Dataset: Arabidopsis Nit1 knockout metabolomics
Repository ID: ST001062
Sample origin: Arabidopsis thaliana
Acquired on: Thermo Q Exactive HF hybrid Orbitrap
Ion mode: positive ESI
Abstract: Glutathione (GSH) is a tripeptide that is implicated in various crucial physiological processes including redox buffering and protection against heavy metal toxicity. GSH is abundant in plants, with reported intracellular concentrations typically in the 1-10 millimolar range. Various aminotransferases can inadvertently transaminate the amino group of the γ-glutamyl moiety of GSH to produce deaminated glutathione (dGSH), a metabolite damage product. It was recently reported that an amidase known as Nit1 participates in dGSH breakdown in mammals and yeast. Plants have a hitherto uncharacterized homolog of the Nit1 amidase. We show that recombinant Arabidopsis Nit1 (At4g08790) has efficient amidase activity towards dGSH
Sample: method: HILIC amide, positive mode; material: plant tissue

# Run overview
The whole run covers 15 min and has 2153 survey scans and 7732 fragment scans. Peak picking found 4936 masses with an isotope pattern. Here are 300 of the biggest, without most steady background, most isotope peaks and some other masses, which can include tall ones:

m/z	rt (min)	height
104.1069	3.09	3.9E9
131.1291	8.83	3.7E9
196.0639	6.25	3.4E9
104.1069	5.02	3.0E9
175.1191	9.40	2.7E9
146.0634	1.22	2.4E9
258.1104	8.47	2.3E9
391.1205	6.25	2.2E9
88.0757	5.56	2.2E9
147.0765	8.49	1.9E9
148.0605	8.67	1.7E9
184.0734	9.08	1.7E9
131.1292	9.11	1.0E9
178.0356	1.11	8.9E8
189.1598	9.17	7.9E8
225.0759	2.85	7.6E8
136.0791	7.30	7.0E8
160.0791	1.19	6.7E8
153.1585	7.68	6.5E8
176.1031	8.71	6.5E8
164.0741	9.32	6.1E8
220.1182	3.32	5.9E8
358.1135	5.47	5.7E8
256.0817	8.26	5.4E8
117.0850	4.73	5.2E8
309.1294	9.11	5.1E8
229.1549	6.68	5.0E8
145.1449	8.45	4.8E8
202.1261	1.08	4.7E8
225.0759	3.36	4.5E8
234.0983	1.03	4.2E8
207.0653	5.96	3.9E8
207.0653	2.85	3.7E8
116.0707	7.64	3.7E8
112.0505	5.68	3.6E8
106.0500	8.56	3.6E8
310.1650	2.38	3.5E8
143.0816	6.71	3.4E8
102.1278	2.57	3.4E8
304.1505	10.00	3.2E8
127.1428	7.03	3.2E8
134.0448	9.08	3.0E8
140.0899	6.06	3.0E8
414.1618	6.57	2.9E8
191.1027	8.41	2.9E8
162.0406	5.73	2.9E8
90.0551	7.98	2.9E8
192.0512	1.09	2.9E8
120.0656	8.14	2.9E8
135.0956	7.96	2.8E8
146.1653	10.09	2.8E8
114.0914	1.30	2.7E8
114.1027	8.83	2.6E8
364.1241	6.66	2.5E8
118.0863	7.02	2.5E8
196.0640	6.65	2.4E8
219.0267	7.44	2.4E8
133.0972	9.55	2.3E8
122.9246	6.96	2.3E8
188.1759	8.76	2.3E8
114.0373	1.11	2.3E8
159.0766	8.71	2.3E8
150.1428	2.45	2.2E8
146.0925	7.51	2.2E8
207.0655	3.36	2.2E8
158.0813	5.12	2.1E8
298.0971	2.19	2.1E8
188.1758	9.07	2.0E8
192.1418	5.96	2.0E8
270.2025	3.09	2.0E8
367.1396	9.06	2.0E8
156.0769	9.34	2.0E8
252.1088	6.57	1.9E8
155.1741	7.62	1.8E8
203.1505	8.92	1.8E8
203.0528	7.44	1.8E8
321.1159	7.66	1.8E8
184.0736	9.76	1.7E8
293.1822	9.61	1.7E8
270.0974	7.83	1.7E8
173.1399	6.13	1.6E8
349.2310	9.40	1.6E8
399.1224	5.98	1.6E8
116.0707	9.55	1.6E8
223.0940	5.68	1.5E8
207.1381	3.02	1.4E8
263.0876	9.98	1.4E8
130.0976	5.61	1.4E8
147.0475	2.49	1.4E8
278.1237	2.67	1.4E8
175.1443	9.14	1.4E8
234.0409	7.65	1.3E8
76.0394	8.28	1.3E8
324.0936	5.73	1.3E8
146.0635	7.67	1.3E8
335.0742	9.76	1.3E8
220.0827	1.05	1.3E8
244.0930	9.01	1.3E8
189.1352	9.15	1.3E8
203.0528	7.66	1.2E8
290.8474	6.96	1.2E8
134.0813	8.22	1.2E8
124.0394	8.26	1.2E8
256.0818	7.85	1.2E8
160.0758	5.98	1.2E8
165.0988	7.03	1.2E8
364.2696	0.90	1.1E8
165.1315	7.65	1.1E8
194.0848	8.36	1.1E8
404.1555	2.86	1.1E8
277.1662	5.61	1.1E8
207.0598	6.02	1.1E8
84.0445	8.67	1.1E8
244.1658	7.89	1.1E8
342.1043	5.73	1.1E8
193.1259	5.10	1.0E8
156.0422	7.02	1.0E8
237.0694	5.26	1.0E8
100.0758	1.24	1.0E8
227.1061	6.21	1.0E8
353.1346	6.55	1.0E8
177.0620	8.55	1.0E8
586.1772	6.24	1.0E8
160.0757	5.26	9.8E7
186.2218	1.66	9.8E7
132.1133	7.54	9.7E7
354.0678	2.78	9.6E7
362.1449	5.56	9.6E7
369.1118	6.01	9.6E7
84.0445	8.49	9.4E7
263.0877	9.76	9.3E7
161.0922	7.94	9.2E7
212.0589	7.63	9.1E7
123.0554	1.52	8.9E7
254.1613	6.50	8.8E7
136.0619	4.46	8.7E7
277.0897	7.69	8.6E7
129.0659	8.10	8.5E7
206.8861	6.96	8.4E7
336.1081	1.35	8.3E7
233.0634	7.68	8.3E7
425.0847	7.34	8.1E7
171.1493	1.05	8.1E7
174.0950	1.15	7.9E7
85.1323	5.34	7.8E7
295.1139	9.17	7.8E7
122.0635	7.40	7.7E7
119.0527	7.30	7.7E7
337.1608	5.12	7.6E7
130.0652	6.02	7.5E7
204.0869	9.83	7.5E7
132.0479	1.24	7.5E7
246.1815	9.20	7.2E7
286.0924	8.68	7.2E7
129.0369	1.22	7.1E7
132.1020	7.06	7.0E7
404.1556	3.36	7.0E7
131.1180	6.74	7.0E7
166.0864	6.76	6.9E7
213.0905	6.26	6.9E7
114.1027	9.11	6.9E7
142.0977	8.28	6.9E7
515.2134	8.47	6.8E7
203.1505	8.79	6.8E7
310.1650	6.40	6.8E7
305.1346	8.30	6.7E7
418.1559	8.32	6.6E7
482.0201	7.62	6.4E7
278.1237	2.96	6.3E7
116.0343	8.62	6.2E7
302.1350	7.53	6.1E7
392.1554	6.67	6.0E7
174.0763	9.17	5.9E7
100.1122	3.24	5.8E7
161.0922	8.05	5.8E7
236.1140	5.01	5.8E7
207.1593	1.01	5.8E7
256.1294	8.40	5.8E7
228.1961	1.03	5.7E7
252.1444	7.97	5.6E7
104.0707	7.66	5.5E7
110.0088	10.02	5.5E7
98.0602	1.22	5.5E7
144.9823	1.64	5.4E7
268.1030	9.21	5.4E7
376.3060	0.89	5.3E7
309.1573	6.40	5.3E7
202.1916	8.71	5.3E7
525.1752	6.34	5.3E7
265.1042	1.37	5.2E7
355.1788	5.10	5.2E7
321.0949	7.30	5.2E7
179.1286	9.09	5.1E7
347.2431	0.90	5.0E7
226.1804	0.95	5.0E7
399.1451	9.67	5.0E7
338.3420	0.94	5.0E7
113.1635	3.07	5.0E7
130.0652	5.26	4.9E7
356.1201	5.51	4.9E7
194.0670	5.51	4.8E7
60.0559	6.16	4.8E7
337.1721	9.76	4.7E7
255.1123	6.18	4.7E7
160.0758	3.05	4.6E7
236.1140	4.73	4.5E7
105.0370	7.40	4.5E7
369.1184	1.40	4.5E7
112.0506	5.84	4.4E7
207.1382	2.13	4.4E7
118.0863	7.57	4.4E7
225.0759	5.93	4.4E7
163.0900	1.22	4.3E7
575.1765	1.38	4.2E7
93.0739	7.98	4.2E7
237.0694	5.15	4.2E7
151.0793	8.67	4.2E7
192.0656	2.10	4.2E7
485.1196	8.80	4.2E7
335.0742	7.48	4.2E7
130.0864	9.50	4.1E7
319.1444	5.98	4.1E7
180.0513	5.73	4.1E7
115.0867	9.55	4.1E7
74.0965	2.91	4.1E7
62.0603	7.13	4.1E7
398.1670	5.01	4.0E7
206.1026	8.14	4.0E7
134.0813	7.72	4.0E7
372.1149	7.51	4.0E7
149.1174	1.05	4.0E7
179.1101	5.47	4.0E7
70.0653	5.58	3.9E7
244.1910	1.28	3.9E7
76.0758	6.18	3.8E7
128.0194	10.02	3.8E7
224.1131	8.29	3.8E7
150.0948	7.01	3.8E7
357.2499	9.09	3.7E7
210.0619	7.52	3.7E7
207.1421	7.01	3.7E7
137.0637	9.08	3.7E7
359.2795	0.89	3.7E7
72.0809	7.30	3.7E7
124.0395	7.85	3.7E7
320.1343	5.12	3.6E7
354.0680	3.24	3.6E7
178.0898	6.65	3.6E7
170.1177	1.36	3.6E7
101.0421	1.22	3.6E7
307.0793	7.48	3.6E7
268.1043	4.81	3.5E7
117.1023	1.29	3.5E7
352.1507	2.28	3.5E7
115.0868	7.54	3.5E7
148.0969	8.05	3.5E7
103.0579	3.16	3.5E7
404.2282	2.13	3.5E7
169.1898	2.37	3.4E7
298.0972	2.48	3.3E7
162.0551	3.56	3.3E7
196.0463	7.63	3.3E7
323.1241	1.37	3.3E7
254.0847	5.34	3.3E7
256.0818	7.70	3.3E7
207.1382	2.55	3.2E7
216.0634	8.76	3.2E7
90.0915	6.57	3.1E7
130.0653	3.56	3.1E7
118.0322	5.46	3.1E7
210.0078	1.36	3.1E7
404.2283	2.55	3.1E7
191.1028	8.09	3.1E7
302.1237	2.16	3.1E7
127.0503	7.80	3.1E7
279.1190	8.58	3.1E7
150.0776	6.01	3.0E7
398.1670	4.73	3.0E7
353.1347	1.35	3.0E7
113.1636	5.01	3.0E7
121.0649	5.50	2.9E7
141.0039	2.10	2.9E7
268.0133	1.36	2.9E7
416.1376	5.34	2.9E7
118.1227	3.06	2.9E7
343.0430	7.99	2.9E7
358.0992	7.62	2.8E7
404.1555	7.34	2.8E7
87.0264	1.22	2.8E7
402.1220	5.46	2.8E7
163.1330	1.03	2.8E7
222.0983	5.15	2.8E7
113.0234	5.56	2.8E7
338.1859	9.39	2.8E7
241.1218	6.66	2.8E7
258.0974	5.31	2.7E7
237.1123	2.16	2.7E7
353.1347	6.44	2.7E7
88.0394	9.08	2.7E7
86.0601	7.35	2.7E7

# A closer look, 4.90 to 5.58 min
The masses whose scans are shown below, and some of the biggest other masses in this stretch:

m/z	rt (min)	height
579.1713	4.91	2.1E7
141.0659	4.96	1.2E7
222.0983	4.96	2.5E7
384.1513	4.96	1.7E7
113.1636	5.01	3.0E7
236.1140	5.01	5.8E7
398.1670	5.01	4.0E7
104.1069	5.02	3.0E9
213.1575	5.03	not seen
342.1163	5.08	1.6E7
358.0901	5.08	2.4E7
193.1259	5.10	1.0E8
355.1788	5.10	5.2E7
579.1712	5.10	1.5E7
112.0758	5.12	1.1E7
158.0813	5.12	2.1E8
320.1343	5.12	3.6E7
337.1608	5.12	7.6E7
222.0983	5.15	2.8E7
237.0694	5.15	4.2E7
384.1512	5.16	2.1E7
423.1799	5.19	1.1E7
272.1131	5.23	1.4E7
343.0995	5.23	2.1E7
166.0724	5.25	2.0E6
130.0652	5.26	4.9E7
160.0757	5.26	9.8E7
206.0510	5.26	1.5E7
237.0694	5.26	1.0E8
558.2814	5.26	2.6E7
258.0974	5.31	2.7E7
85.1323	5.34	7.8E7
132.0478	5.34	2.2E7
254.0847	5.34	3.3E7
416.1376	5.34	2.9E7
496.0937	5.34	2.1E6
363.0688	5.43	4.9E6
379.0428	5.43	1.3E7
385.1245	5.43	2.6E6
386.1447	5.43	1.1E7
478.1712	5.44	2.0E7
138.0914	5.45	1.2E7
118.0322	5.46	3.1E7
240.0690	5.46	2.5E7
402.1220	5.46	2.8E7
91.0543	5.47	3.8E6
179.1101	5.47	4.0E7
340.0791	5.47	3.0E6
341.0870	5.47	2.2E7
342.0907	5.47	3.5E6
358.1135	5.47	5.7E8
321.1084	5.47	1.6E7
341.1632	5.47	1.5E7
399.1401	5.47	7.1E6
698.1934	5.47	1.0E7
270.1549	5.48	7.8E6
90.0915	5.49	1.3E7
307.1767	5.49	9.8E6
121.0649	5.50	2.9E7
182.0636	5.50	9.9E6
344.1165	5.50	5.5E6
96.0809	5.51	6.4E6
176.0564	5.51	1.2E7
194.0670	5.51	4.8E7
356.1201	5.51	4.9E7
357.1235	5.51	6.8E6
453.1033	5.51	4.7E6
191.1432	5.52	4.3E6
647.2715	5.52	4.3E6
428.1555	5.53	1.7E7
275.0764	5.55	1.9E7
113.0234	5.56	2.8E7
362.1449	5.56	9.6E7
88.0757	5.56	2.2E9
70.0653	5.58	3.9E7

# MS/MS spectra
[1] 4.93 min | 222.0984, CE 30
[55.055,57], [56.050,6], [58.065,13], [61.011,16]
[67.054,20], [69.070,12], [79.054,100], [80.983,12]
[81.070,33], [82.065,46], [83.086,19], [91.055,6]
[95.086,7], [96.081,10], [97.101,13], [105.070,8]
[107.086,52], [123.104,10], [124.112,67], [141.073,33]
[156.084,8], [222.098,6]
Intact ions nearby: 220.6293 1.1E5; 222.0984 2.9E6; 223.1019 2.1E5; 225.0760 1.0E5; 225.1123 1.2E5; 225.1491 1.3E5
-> Tentative composition C9H20NOS2+. May be an in-source fragment. Confidence 0.59.
Peak formulas, by exact mass:
222.098 precursor
156.084 C8H14NS+
141.073 C8H13S+
124.112 C8H14N+
107.086 C8H11+
105.070 C8H9+
97.101 C7H13+
96.081 C6H10N+
95.086 C7H11+
91.055 C7H7+
83.086 C6H11+
82.065 C5H8N+
81.070 C6H9+
80.983 CH5S2+
79.054 C6H7+
69.070 C5H9+
67.054 C5H7+
61.011 C2H5S+
58.065 C3H8N+
56.050 C3H6N+
55.055 C4H7+

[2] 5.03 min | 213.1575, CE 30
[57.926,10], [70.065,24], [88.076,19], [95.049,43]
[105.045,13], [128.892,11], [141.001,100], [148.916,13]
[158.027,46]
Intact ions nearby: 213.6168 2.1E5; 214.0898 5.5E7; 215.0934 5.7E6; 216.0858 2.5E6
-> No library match. No formula scored well. Fragments with one fitting formula: 88.076 C4H10NO+.

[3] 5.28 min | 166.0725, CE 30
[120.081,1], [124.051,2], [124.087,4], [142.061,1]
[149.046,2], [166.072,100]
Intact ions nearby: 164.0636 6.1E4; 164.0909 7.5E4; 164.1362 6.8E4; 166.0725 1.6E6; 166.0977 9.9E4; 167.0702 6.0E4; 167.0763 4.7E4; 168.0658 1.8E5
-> Likely formula C6H7N5O ([M+H]+, ion C6H8N5O+).

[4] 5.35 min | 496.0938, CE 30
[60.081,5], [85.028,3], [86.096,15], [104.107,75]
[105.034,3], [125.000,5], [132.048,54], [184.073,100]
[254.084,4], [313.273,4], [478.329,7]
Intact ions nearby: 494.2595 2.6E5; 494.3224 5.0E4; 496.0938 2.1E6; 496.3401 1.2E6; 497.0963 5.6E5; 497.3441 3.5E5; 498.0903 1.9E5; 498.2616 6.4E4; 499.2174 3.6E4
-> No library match. Ranked ion formulas (unconfirmed): C25H19N3NaO5S+ 0.12. Fragments with one fitting formula: 104.107 C5H14NO+, 86.096 C5H12N+.

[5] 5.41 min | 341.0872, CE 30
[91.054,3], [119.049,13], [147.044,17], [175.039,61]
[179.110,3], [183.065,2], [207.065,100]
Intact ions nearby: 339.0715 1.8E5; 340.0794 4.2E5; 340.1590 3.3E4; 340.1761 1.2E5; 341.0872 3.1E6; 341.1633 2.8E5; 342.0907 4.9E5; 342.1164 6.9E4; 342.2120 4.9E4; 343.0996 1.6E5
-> Level 3: C15H16O9 | [M+H]+ | Sinapoyl malate or isomer | COc1cc(C=CC(=O)OC(CC(=O)O)C(=O)O)cc(OC)c1O.
Peak formulas, by exact mass:
207.065 C11H11O4+
175.039 C10H7O3+
147.044 C9H7O2+
119.049 C8H7O+
91.054 C7H7+

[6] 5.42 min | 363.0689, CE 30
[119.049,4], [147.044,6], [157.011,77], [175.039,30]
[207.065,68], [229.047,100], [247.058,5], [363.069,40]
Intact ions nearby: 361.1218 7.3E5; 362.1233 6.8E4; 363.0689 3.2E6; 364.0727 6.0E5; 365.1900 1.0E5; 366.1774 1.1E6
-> [M+Na]+ of C15H16O9, probably Sinapoyl malate, COc1cc(C=CC(=O)OC(CC(=O)O)C(=O)O)cc(OC)c1O. Confidence 0.83.
Possible structures for C15H16O9 [M+Na]+ (probability):
Sinapoyl malate, COc1cc(C=CC(=O)OC(CC(=O)O)C(=O)O)cc(OC)c1O 83%
not listed 17%
Peak formulas, by exact mass:
363.069 precursor
247.058 C11H12NaO5+
229.047 C11H10NaO4+
207.065 C11H11O4+ (*C(=O)C=Cc1cc(OC)c(O)c(OC)c1)
175.039 C10H7O3+
157.011 C4H6NaO5+
147.044 C9H7O2+ coumaroyl acylium

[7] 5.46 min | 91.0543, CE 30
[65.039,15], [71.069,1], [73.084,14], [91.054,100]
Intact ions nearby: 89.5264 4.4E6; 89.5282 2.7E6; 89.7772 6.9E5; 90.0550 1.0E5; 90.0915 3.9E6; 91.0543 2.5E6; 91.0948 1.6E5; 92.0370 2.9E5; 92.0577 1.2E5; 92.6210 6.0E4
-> Tentative composition C7H7+. Confidence 0.84.
Peak formulas, by exact mass:
91.054 precursor
65.039 C5H5+ (loss of C2H2)

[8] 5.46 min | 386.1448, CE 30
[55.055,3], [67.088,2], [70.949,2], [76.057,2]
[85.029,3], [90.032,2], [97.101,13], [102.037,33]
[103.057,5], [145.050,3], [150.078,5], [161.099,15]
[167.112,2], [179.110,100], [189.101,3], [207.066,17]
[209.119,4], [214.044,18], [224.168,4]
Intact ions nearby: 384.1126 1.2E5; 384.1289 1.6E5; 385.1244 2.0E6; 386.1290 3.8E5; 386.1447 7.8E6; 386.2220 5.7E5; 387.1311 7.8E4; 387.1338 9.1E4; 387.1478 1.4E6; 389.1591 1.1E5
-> The ion is C17H24NO9+. This scan alone may not settle the call. Some main peaks are unassigned, so the spectrum may be mixed.

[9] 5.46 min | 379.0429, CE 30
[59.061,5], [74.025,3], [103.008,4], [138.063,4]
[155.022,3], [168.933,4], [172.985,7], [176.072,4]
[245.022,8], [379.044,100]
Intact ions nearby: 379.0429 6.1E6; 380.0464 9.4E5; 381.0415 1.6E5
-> Elutes with scan 6, and the two masses fit one molecule, C15H16O9, as [M+Na]+ there and [M+K]+ here. That would make the ion C15H16KO9+.

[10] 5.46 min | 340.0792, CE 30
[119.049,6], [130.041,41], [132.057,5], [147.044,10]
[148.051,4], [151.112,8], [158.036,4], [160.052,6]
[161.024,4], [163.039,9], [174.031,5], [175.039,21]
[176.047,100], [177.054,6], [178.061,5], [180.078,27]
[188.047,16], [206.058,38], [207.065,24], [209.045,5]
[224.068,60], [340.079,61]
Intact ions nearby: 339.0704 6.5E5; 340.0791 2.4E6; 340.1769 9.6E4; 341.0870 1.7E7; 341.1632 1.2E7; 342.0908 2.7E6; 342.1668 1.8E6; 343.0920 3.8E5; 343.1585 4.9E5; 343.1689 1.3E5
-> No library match. Ranked ion formulas (unconfirmed): C16H13F3NO4+ 0.36; C16H15NNaO6+ 0.12.

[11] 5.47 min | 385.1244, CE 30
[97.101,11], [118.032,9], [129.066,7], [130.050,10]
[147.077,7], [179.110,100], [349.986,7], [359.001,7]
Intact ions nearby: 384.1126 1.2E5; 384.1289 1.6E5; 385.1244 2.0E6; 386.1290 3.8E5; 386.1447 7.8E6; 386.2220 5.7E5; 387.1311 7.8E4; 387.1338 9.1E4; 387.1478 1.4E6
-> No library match. No formula scored well. Fragments with one fitting formula: 147.077 C5H11N2O3+, 130.050 C5H8NO3+, 129.066 C5H9N2O2+, 97.101 C7H13+.

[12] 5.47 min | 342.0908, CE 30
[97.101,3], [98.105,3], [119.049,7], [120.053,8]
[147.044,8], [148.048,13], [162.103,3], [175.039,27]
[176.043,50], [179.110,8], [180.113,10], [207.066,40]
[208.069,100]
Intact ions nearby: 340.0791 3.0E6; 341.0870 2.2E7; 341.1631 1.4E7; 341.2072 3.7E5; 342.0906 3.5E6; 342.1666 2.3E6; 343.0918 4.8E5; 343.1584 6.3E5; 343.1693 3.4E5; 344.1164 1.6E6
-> The ion is C15H17O9+. The selected precursor is its M+1 isotope peak.

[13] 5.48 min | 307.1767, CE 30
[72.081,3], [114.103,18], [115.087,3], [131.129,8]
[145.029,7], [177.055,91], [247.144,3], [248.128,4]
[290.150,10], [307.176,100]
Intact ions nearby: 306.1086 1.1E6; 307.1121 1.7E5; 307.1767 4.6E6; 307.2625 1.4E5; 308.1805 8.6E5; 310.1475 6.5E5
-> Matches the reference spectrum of Feruloyl agmatine. Formula C15H22N4O3, ion [M+H]+, structure COc1cc(C=CC(=O)NCCCCN=C(N)N)ccc1O.
Peak formulas, by exact mass:
307.176 precursor
177.055 C10H9O3+ feruloyl acylium
145.029 C9H5O2+
131.129 C5H15N4+ (*NCCCCN=C(N)N)
114.103 C5H12N3+ (*CCCCN=C(N)N)
72.081 C4H10N+

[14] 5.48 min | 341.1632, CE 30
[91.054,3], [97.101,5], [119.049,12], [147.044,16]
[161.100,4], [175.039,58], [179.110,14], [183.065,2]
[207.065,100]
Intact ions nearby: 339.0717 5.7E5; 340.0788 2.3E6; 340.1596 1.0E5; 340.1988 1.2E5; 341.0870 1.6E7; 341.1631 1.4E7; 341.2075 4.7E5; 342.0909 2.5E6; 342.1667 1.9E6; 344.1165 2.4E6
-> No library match. Ranked ion formulas (unconfirmed): C16H26N2O4P+ 0.15. Fragments with one fitting formula: 97.101 C7H13+. The spectrum may be mixed.

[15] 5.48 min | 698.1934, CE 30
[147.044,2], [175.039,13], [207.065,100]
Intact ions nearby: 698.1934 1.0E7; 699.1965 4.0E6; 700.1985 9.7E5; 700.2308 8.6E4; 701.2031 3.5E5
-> Comes out with scan 5, and the two masses fit one molecule, C15H16O9, as [M+H]+ there and [2M+NH4]+ here. The ion is then C30H36NO18+.
Peak formulas, by exact mass:
207.065 C11H11O4+
175.039 C10H7O3+

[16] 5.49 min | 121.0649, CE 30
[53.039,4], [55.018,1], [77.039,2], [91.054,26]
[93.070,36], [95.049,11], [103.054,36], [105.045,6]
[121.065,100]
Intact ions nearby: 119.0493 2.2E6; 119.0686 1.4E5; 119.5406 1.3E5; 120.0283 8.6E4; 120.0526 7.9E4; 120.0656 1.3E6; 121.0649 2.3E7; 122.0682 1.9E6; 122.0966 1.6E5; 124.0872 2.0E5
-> The ion is C8H9O+. Confidence 1.00.
Peak formulas, by exact mass:
121.065 precursor
103.054 C8H7+ (loss of H2O)
95.049 C6H7O+ (loss of C2H2)
93.070 C7H9+ (loss of CO)
91.054 C7H7+ (loss of CH2O)
77.039 C6H5+ (loss of C2H4O)
53.039 C4H5+ (loss of C4H4O)

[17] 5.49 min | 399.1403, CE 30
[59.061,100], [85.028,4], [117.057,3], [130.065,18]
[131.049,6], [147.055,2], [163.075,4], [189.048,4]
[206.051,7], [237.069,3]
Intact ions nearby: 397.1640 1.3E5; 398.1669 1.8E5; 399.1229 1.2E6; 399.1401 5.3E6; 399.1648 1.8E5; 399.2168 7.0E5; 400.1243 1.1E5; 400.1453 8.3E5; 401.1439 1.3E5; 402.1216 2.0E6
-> The ion is C17H23N2O9+. This ion alone may not settle the call. Confidence 0.95.
Peak formulas, by exact mass:
163.075 C10H11O2+
131.049 C9H7O+
130.065 C9H8N+
59.061 C2H7N2+

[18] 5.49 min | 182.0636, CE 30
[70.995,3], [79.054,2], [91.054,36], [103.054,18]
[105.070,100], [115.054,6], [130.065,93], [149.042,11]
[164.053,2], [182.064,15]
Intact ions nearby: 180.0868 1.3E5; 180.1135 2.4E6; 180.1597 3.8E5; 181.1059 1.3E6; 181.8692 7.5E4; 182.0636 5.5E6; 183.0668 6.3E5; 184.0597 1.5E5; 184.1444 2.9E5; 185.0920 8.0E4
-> The ion is C9H12NOS+. Confidence 1.00.
Peak formulas, by exact mass:
182.064 precursor
130.065 C9H8N+
115.054 C9H7+
105.070 C8H9+ (loss of CH3NOS)
103.054 C8H7+ (loss of CH5NOS)
91.054 C7H7+ (loss of C2H5NOS)

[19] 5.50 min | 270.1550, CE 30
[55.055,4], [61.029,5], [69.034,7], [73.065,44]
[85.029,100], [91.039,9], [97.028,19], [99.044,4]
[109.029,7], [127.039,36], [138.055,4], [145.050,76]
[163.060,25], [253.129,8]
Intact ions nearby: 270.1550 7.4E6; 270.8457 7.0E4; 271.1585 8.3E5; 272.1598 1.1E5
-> Likely formula C10H20O7 ([M+NH4]+, ion C10H24NO7+). Confidence 0.99.
Possible structures for C10H20O7 [M+NH4]+ (probability):
2,3-Butanediol glucoside, CC(O)C(C)OC1OC(CO)C(O)C(O)C1O 8%
2-(3-hydroxybutoxy)-6-(hydroxymethyl)oxane-3,4,5-triol, CC(O)CCOC1OC(CO)C(O)C(O)C1O 5%
not listed 87%
Peak formulas, by exact mass:
253.129 C10H21O7+ (loss of NH3)
145.050 C6H9O4+
127.039 C6H7O3+
109.029 C6H5O2+
97.028 C5H5O2+
91.039 C3H7O3+
85.029 C4H5O2+
73.065 C4H9O+
69.034 C4H5O+
61.029 C2H5O2+
55.055 C4H7+

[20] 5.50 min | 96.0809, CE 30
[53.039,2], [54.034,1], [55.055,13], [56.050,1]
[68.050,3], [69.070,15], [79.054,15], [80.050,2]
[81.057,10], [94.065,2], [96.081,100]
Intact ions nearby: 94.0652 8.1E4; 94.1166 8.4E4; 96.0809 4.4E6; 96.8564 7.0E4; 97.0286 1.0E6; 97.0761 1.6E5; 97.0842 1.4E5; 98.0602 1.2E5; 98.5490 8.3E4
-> The ion is C6H10N+. May be an in-source fragment. Confidence 1.00.
Peak formulas, by exact mass:
96.081 precursor
80.050 C5H6N+ (loss of CH4)
79.054 C6H7+ (loss of NH3)
69.070 C5H9+ (loss of HCN)
68.050 C4H6N+ (loss of C2H4)
56.050 C3H6N+ (loss of C3H4)
55.055 C4H7+ (loss of C2H3N)
53.039 C4H5+ (loss of C2H5N)

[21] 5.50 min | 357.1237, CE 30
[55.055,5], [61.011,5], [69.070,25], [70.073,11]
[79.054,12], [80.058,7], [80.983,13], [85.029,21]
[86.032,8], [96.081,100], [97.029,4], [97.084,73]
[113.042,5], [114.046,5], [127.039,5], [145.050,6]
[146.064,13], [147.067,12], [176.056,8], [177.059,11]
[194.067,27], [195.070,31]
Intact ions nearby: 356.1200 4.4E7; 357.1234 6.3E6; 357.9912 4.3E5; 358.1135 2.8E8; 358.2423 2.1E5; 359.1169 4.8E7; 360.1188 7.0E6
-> [M+H]+ of C13H25NO6S2; best candidate, uncertain: 5-Methylthiopentyldesulfoglucosinolate, CSCCCCCC(=NO)SC1OC(CO)C(O)C(O)C1O. The selected precursor is its M+1 isotope peak. Confidence 0.61.

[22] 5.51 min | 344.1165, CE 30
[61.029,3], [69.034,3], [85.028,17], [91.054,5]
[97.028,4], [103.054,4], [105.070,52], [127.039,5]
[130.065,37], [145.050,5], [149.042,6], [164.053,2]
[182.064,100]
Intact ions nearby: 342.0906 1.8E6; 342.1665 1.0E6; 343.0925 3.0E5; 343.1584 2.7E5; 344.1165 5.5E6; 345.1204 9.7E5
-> [M+H]+ of C15H21NO6S, probably Desulfogluconasturtiin, OCC1OC(SC(CCc2ccccc2)=NO)C(O)C(O)C1O. Confidence 0.74.
Possible structures for C15H21NO6S [M+H]+ (probability):
Desulfogluconasturtiin, OCC1OC(SC(CCc2ccccc2)=NO)C(O)C(O)C1O 74%
not listed 26%
Peak formulas, by exact mass:
182.064 C9H12NOS+ (*SC(CCc1ccccc1)=NO)
149.042 C9H9S+
145.050 C6H9O4+
130.065 C9H8N+
127.039 C6H7O3+
105.070 C8H9+ (*CCc1ccccc1)
97.028 C5H5O2+
91.054 C7H7+ benzyl/tropylium
85.028 C4H5O2+

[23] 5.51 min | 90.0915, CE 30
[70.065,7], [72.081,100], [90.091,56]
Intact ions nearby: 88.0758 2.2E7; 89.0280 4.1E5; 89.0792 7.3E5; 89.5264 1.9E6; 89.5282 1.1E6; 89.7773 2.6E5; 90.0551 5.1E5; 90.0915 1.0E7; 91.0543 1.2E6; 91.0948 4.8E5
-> [M+H]+ of C4H11NO, probably Dimethylethanolamine, CN(C)CCO. Confidence 0.77.
Possible structures for C4H11NO [M+H]+ (probability):
Dimethylethanolamine, CN(C)CCO 77%
not listed 23%
Peak formulas, by exact mass:
90.091 precursor
72.081 C4H10N+ (loss of H2O)

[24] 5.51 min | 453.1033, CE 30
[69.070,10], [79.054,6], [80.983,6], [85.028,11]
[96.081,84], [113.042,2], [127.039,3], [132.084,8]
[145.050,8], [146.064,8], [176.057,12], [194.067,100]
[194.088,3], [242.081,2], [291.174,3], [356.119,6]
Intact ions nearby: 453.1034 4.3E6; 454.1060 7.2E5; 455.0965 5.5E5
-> [M+NH4]+ of C13H25NO9S3; best candidate, uncertain: 5-Methylthio-n-pentyl glucosinolate, CSCCCCCC(=NOS(=O)(=O)O)SC1OC(CO)C(O)C(O)C1O. Confidence 0.66.
Possible structures for C13H25NO9S3 [M+NH4]+ (probability):
5-Methylthio-n-pentyl glucosinolate, CSCCCCCC(=NOS(=O)(=O)O)SC1OC(CO)C(O)C(O)C1O 66%
not listed 34%
Peak formulas, by exact mass:
356.119 C13H26NO6S2+ (loss of H3NO3S)
176.057 C7H14NS2+
146.064 C6H12NOS+
145.050 C6H9O4+
132.084 C6H14NS+
96.081 C6H10N+
85.028 C4H5O2+
79.054 C6H7+
69.070 C5H9+

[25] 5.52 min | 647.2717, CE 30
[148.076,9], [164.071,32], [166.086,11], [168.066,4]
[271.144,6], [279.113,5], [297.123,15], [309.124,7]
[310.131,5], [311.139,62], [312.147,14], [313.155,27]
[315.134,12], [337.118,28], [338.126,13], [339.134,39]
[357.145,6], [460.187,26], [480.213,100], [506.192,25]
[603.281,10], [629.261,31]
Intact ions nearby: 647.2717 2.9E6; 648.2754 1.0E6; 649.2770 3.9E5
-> Likely formula C34H38N4O9 ([M+H]+, ion C34H39N4O9+). Confidence 0.97.
Peak formulas, by exact mass:
629.261 C34H37N4O8+ (loss of H2O)
603.281 C33H39N4O7+ (loss of CO2)
506.192 C27H28N3O7+
480.213 C26H30N3O6+
460.187 C26H26N3O5+
357.145 C19H21N2O5+
339.134 C19H19N2O4+
338.126 C19H18N2O4+•
337.118 C19H17N2O4+
315.134 C17H19N2O4+
313.155 C18H21N2O3+
312.147 C18H20N2O3+•
311.139 C18H19N2O3+
309.124 C18H17N2O3+
297.123 C17H17N2O3+
279.113 C17H15N2O2+
271.144 C16H19N2O2+
168.066 C8H10NO3+
166.086 C9H12NO2+
164.071 C9H10NO2+
148.076 C9H10NO+

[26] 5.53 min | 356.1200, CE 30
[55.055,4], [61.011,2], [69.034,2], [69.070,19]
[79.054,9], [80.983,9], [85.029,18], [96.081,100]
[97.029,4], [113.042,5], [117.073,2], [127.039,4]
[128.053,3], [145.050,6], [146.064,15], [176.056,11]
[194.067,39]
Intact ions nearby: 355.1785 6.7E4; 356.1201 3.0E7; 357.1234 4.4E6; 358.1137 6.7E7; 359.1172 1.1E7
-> [M+H]+ of C13H25NO6S2, probably 5-Methylthiopentyldesulfoglucosinolate, CSCCCCCC(=NO)SC1OC(CO)C(O)C(O)C1O. Confidence 0.70.
Possible structures for C13H25NO6S2 [M+H]+ (probability):
5-Methylthiopentyldesulfoglucosinolate, CSCCCCCC(=NO)SC1OC(CO)C(O)C(O)C1O 70%
C[S+]([O-])CCCCCC(=N)SC1OC(CO)C(O)C(O)C1O 4%
not listed 26%
Peak formulas, by exact mass:
194.067 C7H16NOS2+ (*SC(CCCCCSC)=NO)
176.056 C7H14NS2+
146.064 C6H12NOS+
145.050 C6H9O4+
127.039 C6H7O3+
113.042 C6H9S+
97.029 C5H5O2+
96.081 C6H10N+
85.029 C4H5O2+
79.054 C6H7+
69.070 C5H9+
55.055 C4H7+

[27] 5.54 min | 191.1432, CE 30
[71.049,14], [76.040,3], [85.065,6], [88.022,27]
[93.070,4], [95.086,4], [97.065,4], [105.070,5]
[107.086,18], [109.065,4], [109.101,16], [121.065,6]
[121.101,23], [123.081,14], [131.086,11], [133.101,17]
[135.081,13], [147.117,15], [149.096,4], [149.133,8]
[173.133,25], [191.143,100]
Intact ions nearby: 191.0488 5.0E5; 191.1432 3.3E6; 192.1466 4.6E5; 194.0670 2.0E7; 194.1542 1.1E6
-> The ion is C13H19O+. Confidence 1.00.
Peak formulas, by exact mass:
191.143 precursor
173.133 C13H17+ (loss of H2O)
149.133 C11H17+ (loss of C2H2O)
149.096 C10H13O+ (loss of C3H6)
147.117 C11H15+ (loss of C2H4O)
135.081 C9H11O+ (loss of C4H8)
133.101 C10H13+ (loss of C3H6O)
131.086 C10H11+ (loss of C3H8O)
123.081 C8H11O+ (loss of C5H8)
121.101 C9H13+ (loss of C4H6O)
121.065 C8H9O+ (loss of C5H10)
109.101 C8H13+ (loss of C5H6O)
109.065 C7H9O+ (loss of C6H10)
107.086 C8H11+ (loss of C5H8O)
105.070 C8H9+ (loss of C5H10O)
97.065 C6H9O+ (loss of C7H10)
95.086 C7H11+ (loss of C6H8O)
93.070 C7H9+ (loss of C6H10O)
85.065 C5H9O+
71.049 C4H7O+

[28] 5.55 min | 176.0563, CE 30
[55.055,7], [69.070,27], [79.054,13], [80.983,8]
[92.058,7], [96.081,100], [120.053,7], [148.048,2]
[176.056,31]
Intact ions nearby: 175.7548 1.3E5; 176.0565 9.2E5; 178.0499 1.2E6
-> Appears at about the same time as scan 26, which has this ion among its fragments, so it may be a piece broken off in the ion source. Going by this scan only: Likely formula C7H13NS2 ([M+H]+, ion C7H14NS2+). Confidence 0.92.
Possible structures for C7H13NS2 [M+H]+ (probability):
CSSCCCCCC#N (in silico) 16%
not listed 84%
Peak formulas, by exact mass:
176.056 precursor
96.081 C6H10N+ (loss of CH4S2)
80.983 CH5S2+ (loss of C6H9N)
79.054 C6H7+
69.070 C5H9+
55.055 C4H7+

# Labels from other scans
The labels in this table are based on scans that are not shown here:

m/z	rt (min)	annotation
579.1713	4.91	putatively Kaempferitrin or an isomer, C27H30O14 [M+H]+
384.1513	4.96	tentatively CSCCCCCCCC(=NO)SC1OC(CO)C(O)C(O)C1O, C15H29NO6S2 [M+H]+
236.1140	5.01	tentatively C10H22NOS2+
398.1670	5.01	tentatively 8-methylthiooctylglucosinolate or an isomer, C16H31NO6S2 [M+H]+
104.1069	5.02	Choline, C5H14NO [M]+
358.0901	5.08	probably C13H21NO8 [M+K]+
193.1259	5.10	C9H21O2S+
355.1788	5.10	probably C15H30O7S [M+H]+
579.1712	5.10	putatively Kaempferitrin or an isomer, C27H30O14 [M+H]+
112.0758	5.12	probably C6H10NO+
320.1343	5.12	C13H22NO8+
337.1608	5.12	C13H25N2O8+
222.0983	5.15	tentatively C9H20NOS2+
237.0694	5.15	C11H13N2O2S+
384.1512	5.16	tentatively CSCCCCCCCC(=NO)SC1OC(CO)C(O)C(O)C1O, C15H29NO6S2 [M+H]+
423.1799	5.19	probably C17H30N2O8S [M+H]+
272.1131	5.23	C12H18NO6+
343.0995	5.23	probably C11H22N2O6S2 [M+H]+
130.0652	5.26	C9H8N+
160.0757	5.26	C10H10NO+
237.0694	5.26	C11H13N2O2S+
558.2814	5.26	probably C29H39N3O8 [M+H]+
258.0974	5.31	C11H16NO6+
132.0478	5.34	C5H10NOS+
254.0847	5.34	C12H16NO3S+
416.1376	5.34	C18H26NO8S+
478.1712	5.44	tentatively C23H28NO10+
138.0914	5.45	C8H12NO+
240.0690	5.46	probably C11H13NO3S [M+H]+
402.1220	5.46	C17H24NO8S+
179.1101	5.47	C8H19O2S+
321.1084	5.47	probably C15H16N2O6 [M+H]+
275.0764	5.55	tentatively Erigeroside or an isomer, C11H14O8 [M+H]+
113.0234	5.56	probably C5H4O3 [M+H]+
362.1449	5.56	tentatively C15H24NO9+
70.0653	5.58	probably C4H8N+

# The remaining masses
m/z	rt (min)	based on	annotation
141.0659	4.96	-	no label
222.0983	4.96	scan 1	tentatively C9H20NOS2+
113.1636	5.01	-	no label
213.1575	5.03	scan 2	no label
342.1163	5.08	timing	probably [M+Na]+ of the molecule that gives 358.0901 (C13H21NO8)
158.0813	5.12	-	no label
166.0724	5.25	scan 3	probably C6H7N5O [M+H]+
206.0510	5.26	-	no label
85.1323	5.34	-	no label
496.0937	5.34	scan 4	no label
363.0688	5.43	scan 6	likely Sinapoyl malate, C15H16O9 [M+Na]+
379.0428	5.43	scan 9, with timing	probably [M+K]+ of the molecule that gives 363.0688 (likely Sinapoyl malate)
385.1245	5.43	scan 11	no label
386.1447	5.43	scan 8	probably C17H24NO9+ (the spectrum may be mixed)
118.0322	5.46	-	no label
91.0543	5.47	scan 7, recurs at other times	tentatively C7H7+ (perhaps background, or a peak's tail)
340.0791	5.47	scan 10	no label
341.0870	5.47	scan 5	tentatively Sinapoyl malate or an isomer, C15H16O9 [M+H]+
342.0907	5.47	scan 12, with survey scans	probably an isotope peak of 341.0870
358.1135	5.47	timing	probably [M+NH4]+ of the molecule that gives 341.0870 (tentatively Sinapoyl malate or an isomer)
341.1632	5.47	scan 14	no label
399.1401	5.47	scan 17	probably C17H23N2O9+
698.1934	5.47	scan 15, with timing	probably [2M+NH4]+ of the molecule that gives 341.0870 (tentatively Sinapoyl malate or an isomer)
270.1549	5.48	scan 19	probably C10H20O7 [M+NH4]+
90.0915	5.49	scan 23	likely Dimethylethanolamine, C4H11NO [M+H]+
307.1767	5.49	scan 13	putatively Feruloyl agmatine, C15H22N4O3 [M+H]+
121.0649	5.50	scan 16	C8H9O+
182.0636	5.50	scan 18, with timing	C9H12NOS+, probably an in-source fragment of the molecule that gives 344.1165 (likely Desulfogluconasturtiin)
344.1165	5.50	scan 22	likely Desulfogluconasturtiin, C15H21NO6S [M+H]+
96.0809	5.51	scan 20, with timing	C6H10N+, probably an in-source fragment of the molecule that gives 356.1201 (likely 5-Methylthiopentyldesulfoglucosinolate)
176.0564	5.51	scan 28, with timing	C7H14NS2+, probably an in-source fragment of the molecule that gives 356.1201 (likely 5-Methylthiopentyldesulfoglucosinolate)
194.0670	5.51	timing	probably an in-source fragment of the molecule that gives 356.1201 (likely 5-Methylthiopentyldesulfoglucosinolate)
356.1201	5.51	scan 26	likely 5-Methylthiopentyldesulfoglucosinolate, C13H25NO6S2 [M+H]+
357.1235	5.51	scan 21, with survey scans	probably an isotope peak of 356.1201
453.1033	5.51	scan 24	tentatively 5-Methylthio-n-pentyl glucosinolate, C13H25NO9S3 [M+NH4]+
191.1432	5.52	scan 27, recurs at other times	C13H19O+ (perhaps background, or a peak's tail)
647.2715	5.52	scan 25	probably C34H38N4O9 [M+H]+
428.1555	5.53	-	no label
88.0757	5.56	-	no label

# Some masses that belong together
- At 5.08 min, 2 masses probably come from one molecule, C13H21NO8: 358.0901 [M+K]+ and 342.1163 [M+Na]+.
- At 5.43 min, 2 masses probably come from one molecule, likely Sinapoyl malate (C15H16O9): 363.0688 [M+Na]+ and 379.0428 [M+K]+.
- At 5.47 min, 3 masses probably come from one molecule, tentatively Sinapoyl malate or an isomer (C15H16O9): 341.0870 [M+H]+, 358.1135 [M+NH4]+ and 698.1934 [2M+NH4]+.
- At 5.50 min, 2 masses probably come from one molecule, likely Desulfogluconasturtiin (C15H21NO6S): 344.1165 [M+H]+ and 182.0636 fragment.
- At 5.51 min, 4 masses probably come from one molecule, likely 5-Methylthiopentyldesulfoglucosinolate (C13H25NO6S2): 356.1201 [M+H]+, 96.0809 fragment, 176.0564 fragment and 194.0670 fragment.